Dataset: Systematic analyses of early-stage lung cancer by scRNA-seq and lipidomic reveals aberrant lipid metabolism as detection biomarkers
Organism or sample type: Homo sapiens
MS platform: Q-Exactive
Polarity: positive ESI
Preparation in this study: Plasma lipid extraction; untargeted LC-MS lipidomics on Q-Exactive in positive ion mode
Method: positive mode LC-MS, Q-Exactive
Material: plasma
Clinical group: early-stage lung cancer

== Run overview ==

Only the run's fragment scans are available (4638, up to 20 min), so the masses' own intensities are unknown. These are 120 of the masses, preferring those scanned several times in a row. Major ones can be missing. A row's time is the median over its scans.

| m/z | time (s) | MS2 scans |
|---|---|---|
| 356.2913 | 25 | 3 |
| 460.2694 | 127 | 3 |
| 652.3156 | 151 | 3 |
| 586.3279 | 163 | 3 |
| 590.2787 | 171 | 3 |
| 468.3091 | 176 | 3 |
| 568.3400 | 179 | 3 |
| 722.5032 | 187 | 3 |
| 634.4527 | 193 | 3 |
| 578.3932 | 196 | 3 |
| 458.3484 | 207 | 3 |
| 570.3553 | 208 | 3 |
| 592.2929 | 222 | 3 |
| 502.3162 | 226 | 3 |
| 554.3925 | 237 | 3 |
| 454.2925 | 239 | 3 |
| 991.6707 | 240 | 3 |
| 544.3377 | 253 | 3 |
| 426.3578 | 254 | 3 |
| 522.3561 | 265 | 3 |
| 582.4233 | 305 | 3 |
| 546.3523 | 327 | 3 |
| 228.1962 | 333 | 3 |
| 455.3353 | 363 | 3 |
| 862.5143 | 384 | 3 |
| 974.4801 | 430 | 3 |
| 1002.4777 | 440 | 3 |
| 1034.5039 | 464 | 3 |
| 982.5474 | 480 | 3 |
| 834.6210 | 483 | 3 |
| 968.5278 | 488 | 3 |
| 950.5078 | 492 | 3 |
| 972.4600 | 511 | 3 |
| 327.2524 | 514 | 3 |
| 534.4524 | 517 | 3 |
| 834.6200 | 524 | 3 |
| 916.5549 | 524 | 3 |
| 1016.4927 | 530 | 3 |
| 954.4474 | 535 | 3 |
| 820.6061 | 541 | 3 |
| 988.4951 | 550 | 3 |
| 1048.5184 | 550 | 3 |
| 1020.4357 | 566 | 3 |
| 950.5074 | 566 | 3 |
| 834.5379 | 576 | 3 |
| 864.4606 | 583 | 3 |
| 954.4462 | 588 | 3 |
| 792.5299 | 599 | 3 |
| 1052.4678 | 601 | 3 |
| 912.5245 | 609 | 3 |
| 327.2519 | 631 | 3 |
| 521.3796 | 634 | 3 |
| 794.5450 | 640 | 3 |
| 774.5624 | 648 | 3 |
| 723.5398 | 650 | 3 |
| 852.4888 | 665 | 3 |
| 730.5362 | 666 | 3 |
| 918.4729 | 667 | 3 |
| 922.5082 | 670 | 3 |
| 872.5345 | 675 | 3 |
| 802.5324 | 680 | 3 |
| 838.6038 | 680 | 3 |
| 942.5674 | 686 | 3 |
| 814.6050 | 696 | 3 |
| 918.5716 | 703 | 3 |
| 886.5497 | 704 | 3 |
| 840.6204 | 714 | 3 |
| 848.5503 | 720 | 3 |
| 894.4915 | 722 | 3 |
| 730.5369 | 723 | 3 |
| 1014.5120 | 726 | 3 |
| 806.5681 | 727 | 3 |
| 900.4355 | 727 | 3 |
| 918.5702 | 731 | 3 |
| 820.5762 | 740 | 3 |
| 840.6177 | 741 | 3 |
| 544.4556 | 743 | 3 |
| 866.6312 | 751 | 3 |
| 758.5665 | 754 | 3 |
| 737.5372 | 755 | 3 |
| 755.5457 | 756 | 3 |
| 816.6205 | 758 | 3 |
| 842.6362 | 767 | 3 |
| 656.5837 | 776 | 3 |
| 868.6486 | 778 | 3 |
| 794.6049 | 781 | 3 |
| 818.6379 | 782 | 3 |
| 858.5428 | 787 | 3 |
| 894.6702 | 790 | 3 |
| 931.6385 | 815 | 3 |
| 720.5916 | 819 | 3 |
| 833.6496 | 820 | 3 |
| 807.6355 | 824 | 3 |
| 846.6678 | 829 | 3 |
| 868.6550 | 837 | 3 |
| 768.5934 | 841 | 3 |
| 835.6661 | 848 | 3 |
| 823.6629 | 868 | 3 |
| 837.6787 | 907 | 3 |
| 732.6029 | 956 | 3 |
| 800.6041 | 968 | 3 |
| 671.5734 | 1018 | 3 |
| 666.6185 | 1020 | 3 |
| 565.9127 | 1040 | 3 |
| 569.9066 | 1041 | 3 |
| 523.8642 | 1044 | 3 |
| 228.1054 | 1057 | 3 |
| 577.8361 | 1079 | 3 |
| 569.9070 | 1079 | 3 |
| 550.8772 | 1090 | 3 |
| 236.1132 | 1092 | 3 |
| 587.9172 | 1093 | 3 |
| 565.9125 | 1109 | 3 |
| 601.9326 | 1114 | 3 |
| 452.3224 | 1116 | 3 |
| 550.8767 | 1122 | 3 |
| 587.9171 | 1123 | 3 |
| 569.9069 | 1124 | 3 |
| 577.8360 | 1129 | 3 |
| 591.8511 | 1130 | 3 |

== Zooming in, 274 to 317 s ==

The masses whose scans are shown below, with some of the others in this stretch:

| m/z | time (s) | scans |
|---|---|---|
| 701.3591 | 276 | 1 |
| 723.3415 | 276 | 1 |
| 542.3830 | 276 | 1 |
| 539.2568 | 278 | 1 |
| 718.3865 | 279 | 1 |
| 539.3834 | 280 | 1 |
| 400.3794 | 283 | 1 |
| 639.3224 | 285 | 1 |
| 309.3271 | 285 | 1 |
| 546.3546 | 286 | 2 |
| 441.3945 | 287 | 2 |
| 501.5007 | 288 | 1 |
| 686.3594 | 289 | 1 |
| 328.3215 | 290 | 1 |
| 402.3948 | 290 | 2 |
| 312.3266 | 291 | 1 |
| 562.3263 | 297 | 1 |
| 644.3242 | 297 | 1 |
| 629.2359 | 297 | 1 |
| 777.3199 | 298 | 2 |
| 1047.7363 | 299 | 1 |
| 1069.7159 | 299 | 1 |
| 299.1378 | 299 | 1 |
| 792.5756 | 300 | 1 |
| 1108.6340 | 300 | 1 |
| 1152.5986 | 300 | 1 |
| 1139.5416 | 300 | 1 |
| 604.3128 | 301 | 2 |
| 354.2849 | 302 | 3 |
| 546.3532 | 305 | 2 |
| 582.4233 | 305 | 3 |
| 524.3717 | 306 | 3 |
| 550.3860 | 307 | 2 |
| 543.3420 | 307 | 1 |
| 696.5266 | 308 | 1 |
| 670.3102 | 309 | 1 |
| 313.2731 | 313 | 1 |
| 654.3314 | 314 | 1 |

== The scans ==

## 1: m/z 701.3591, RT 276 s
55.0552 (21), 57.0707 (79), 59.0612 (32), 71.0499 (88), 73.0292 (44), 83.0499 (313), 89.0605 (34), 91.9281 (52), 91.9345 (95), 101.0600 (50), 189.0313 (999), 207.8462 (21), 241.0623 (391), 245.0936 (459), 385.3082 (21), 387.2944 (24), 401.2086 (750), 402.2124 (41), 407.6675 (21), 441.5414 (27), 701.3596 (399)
Tentative composition C35H59O10P2+. Confidence 0.58.
Chance of each structure for C35H58O10P2 [M+H]+: COP(=O)(OCC(CO)(CO)COP(=O)(OC)Oc1ccc(C(C)(C)C)cc1C(C)(C)C)Oc1ccc(C(C)(C)C)cc1C(C)(C)C (in silico), p=14%; other, p=86%
Assigned peaks: 57.0707 = C4H9+; 71.0499 = C4H7O+; 73.0292 = C3H5O2+; 83.0499 = C5H7O+; 101.0600 = C5H9O2+; 189.0313 = C7H10O4P+; 241.0623 = C11H14O4P+; 245.0936 = C11H18O4P+; 401.2086 = C20H34O6P+; 701.3596 = C35H59O10P2+ precursor

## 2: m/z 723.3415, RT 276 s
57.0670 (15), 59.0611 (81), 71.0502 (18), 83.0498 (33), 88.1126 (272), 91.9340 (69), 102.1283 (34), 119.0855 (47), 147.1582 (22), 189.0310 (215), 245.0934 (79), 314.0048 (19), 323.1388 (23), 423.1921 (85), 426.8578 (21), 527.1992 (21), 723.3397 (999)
C35H58NaO10P2+; most likely C35H58O10P2 as [M+Na]+. No structure assigned. This ion alone may not settle the call. Confidence 0.70.
Assigned peaks: 71.0502 = C4H7O+; 83.0498 = C5H7O+; 119.0855 = C9H11+; 723.3397 = C35H58NaO10P2+ precursor

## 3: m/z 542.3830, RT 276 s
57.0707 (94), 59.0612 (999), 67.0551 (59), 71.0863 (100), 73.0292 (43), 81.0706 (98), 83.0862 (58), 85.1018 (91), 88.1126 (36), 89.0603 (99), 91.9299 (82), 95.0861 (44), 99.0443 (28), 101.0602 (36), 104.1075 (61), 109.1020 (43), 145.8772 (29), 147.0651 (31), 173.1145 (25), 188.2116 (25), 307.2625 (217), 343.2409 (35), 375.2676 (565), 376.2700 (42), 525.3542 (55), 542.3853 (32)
Tentative composition C26H57NO8P+. This ion alone may not settle the call. Much of the strong signal is not assigned to this ion.

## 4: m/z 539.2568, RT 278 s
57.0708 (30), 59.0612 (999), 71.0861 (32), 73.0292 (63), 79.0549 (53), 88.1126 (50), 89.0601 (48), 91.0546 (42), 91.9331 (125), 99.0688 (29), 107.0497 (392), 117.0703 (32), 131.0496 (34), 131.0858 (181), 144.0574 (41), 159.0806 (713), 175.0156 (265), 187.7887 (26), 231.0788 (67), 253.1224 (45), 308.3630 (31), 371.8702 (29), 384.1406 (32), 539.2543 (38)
Fragments with one fitting formula: 88.1126 C5H14N+, 79.0549 C6H7+, 73.0292 C3H5O2+, 59.0612 C2H7N2+. No confident formula. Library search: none.

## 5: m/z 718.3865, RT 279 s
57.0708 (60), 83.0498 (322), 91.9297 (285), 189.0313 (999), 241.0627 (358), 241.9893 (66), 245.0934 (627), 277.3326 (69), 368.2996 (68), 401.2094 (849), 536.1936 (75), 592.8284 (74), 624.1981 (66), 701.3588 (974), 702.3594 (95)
Appears at about the same time as scan 2, and the two masses fit one molecule, C35H58O10P2, as [M+Na]+ there and [M+NH4]+ here. The ion is then C35H62NO10P2+.
Chance of each structure for C35H58O10P2 [M+NH4]+: COP(=O)(OCC(CO)(CO)COP(=O)(OC)Oc1ccc(C(C)(C)C)cc1C(C)(C)C)Oc1ccc(C(C)(C)C)cc1C(C)(C)C (in silico), p=13%; other, p=87%
Assigned peaks: 57.0708 = C4H9+; 83.0498 = C5H7O+; 189.0313 = C7H10O4P+; 241.0627 = C11H14O4P+; 245.0934 = C11H18O4P+; 401.2094 = C20H34O6P+; 701.3588 = C35H59O10P2+ (loss of NH3)

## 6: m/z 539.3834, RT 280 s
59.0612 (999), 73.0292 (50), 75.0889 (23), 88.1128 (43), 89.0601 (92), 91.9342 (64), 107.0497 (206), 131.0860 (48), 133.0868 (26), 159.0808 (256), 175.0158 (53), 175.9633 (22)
Tentatively the lipid LPC 18:1 (C26H52NO7P, [M+NH4]+). This ion alone may not settle the call. Confidence 0.54.
Assigned peaks: 59.0612 = C2H7N2+; 73.0292 = C3H5O2+; 88.1128 = C5H14N+; 107.0497 = C7H7O+; 131.0860 = C10H11+; 159.0808 = C11H11O+

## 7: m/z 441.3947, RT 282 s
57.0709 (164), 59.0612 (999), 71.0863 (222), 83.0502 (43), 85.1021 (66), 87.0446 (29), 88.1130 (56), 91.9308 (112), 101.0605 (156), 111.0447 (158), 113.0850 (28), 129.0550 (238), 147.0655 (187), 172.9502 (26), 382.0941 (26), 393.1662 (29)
C27H53O4+; most likely C27H52O4 as [M+H]+. No structure assigned. Confidence 0.90.
Chance of each structure for C27H52O4 [M+H]+: CCCCCCCCCCCCCOC(=O)CCCCC(=O)OCCCCCCCC (in silico), p=14%; other, p=86%
Assigned peaks: 57.0709 = C4H9+; 71.0863 = C5H11+; 83.0502 = C5H7O+; 85.1021 = C6H13+; 101.0605 = C5H9O2+; 111.0447 = C6H7O2+; 129.0550 = C6H9O3+; 147.0655 = C6H11O4+

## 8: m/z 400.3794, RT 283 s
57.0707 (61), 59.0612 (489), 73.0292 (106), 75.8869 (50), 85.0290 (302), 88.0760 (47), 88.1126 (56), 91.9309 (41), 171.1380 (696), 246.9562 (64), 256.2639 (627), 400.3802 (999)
Fragments with one fitting formula: 88.1126 C5H14N+, 88.0760 C4H10NO+, 85.0290 C4H5O2+, 73.0292 C3H5O2+, 59.0612 C2H7N2+, 57.0707 C4H9+. No confident formula. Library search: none.

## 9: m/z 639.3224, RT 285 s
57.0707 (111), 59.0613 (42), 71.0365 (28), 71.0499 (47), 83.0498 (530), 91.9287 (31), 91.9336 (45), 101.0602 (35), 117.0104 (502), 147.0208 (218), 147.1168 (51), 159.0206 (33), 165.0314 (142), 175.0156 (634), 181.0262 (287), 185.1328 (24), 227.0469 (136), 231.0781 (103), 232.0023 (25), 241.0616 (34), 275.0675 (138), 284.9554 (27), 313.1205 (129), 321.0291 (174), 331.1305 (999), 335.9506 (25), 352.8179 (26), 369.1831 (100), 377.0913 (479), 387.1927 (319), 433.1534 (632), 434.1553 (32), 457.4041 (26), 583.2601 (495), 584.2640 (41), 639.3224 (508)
Mass differences fit C4H8 to 583.2601. Fragments with one fitting formula: 57.0707 C4H9+. No confident formula. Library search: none.

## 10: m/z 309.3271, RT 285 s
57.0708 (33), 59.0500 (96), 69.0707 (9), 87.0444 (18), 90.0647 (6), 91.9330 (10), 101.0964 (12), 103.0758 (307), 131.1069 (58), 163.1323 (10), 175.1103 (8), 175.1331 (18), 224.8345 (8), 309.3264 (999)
Fragments with one fitting formula: 87.0444 C4H7O2+, 59.0500 C3H7O+, 57.0708 C4H9+. No confident formula. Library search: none.

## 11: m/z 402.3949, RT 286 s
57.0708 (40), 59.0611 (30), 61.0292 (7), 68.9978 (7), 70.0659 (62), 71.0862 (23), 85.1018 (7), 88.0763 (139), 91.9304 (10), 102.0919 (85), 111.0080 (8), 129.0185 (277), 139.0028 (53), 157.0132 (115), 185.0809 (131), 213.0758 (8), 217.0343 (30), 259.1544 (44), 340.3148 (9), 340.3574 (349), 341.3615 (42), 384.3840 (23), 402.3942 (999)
Fragments with one fitting formula: 88.0763 C4H10NO+, 71.0862 C5H11+, 70.0659 C4H8N+, 59.0611 C2H7N2+, 57.0708 C4H9+. No confident formula. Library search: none.

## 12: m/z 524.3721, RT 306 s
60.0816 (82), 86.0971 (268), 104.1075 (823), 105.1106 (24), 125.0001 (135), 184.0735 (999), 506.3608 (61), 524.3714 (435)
LPC 18:0, C26H54NO7P, [M+H]+; lysophosphatidylcholine by its class-specific fragments.
Assigned peaks: 60.0816 = C3H10N+; 86.0971 = C5H12N+; 104.1075 = C5H14NO+; 125.0001 = C2H6O4P+; 184.0735 = C5H15NO4P+; 506.3608 = C26H53NO6P+ (loss of H2O); 524.3714 = C26H55NO7P+ precursor

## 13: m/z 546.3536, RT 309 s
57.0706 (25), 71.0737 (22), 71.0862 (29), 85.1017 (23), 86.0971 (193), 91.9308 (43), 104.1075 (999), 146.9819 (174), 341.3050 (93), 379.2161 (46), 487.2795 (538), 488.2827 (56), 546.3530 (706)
The ion is C26H54NNaO7P+. Confidence 1.00. Likely class: Glycerophospholipids.
Assigned peaks: 86.0971 = C5H12N+; 104.1075 = C5H14NO+; 146.9819 = C2H5NaO4P+; 341.3050 = C21H41O3+; 487.2795 = C23H45NaO7P+ (loss of C3H9N); 546.3530 = C26H54NNaO7P+ precursor

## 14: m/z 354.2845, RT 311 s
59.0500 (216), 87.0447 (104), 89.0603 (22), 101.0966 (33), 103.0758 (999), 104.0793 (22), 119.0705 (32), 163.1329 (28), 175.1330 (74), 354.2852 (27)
C17H40NO6+; most likely C17H36O6 as [M+NH4]+. No structure assigned. Confidence 0.95.
Chance of each structure for C17H36O6 [M+NH4]+: CCCCOCCOCCOCOCCOCCOCCCC, p=42%; other, p=58%
Assigned peaks: 59.0500 = C3H7O+; 87.0447 = C4H7O2+; 103.0758 = C5H11O2+; 175.1330 = C9H19O3+; 354.2852 = C17H40NO6+ precursor

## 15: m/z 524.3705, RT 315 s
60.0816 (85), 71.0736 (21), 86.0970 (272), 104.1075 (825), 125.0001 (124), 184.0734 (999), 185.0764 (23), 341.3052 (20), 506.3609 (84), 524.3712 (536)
Level 3: LPC 18:0 | C26H54NO7P | [M+H]+.
Assigned peaks: 60.0816 = C3H10N+; 86.0970 = C5H12N+; 104.1075 = C5H14NO+; 125.0001 = C2H6O4P+; 184.0734 = C5H15NO4P+; 506.3609 = C26H53NO6P+ (loss of H2O); 524.3712 = C26H55NO7P+ precursor

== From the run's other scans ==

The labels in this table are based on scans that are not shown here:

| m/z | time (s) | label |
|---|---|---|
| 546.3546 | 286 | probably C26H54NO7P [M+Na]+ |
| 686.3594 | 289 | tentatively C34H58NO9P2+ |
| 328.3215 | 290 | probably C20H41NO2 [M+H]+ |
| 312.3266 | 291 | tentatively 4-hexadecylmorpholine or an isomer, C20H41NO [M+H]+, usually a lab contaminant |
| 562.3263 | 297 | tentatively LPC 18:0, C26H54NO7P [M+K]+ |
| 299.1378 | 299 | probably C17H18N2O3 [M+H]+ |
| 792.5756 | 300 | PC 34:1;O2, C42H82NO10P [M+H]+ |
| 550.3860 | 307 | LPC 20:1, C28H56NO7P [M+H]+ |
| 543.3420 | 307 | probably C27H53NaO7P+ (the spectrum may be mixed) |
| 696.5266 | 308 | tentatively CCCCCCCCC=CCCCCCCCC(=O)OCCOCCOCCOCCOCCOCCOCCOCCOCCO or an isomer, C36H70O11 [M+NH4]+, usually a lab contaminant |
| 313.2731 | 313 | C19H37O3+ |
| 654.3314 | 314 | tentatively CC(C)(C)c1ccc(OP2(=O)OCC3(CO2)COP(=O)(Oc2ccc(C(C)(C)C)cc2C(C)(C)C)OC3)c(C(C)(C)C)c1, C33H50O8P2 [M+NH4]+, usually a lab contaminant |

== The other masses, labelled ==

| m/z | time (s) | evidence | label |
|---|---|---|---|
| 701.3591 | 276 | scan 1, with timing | probably [M+H]+ of the molecule that gives 718.3865 (C35H58O10P2) |
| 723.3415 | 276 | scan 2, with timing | probably [M+Na]+ of the molecule that gives 718.3865 (C35H58O10P2) |
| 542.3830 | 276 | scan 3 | tentatively C26H57NO8P+ (the spectrum may be mixed) |
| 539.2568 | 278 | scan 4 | unknown |
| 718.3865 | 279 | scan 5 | probably C35H58O10P2 [M+NH4]+ |
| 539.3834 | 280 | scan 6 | tentatively LPC 18:1, C26H52NO7P [M+NH4]+ |
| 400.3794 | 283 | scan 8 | unknown |
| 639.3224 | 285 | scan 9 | unknown |
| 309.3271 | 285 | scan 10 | unknown |
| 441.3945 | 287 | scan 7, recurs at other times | probably C27H52O4 [M+H]+ (perhaps background, or a peak's tail) |
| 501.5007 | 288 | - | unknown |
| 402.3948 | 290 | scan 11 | unknown |
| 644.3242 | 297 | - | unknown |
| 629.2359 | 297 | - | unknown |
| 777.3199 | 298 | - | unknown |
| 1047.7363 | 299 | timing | probably [2M+H]+ of the molecule that gives 562.3263 (tentatively LPC 18:0) |
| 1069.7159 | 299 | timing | probably [2M+Na]+ of the molecule that gives 562.3263 (tentatively LPC 18:0) |
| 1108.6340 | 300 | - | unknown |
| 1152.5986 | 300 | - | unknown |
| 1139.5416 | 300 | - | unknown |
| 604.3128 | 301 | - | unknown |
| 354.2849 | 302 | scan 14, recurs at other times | probably C17H36O6 [M+NH4]+ (perhaps background, or a peak's tail) |
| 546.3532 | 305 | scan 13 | C26H54NNaO7P+ |
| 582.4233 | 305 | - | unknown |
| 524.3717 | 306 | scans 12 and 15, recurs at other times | LPC 18:0, C26H54NO7P [M+H]+ (perhaps background, or a peak's tail) |
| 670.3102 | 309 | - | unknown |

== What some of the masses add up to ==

- At 279 s, 3 masses probably come from one molecule, C35H58O10P2: 718.3865 [M+NH4]+, 701.3591 [M+H]+ and 723.3415 [M+Na]+.
- At 297 s, 3 masses probably come from one molecule, tentatively LPC 18:0 (C26H54NO7P): 562.3263 [M+K]+, 1047.7363 [2M+H]+ and 1069.7159 [2M+Na]+.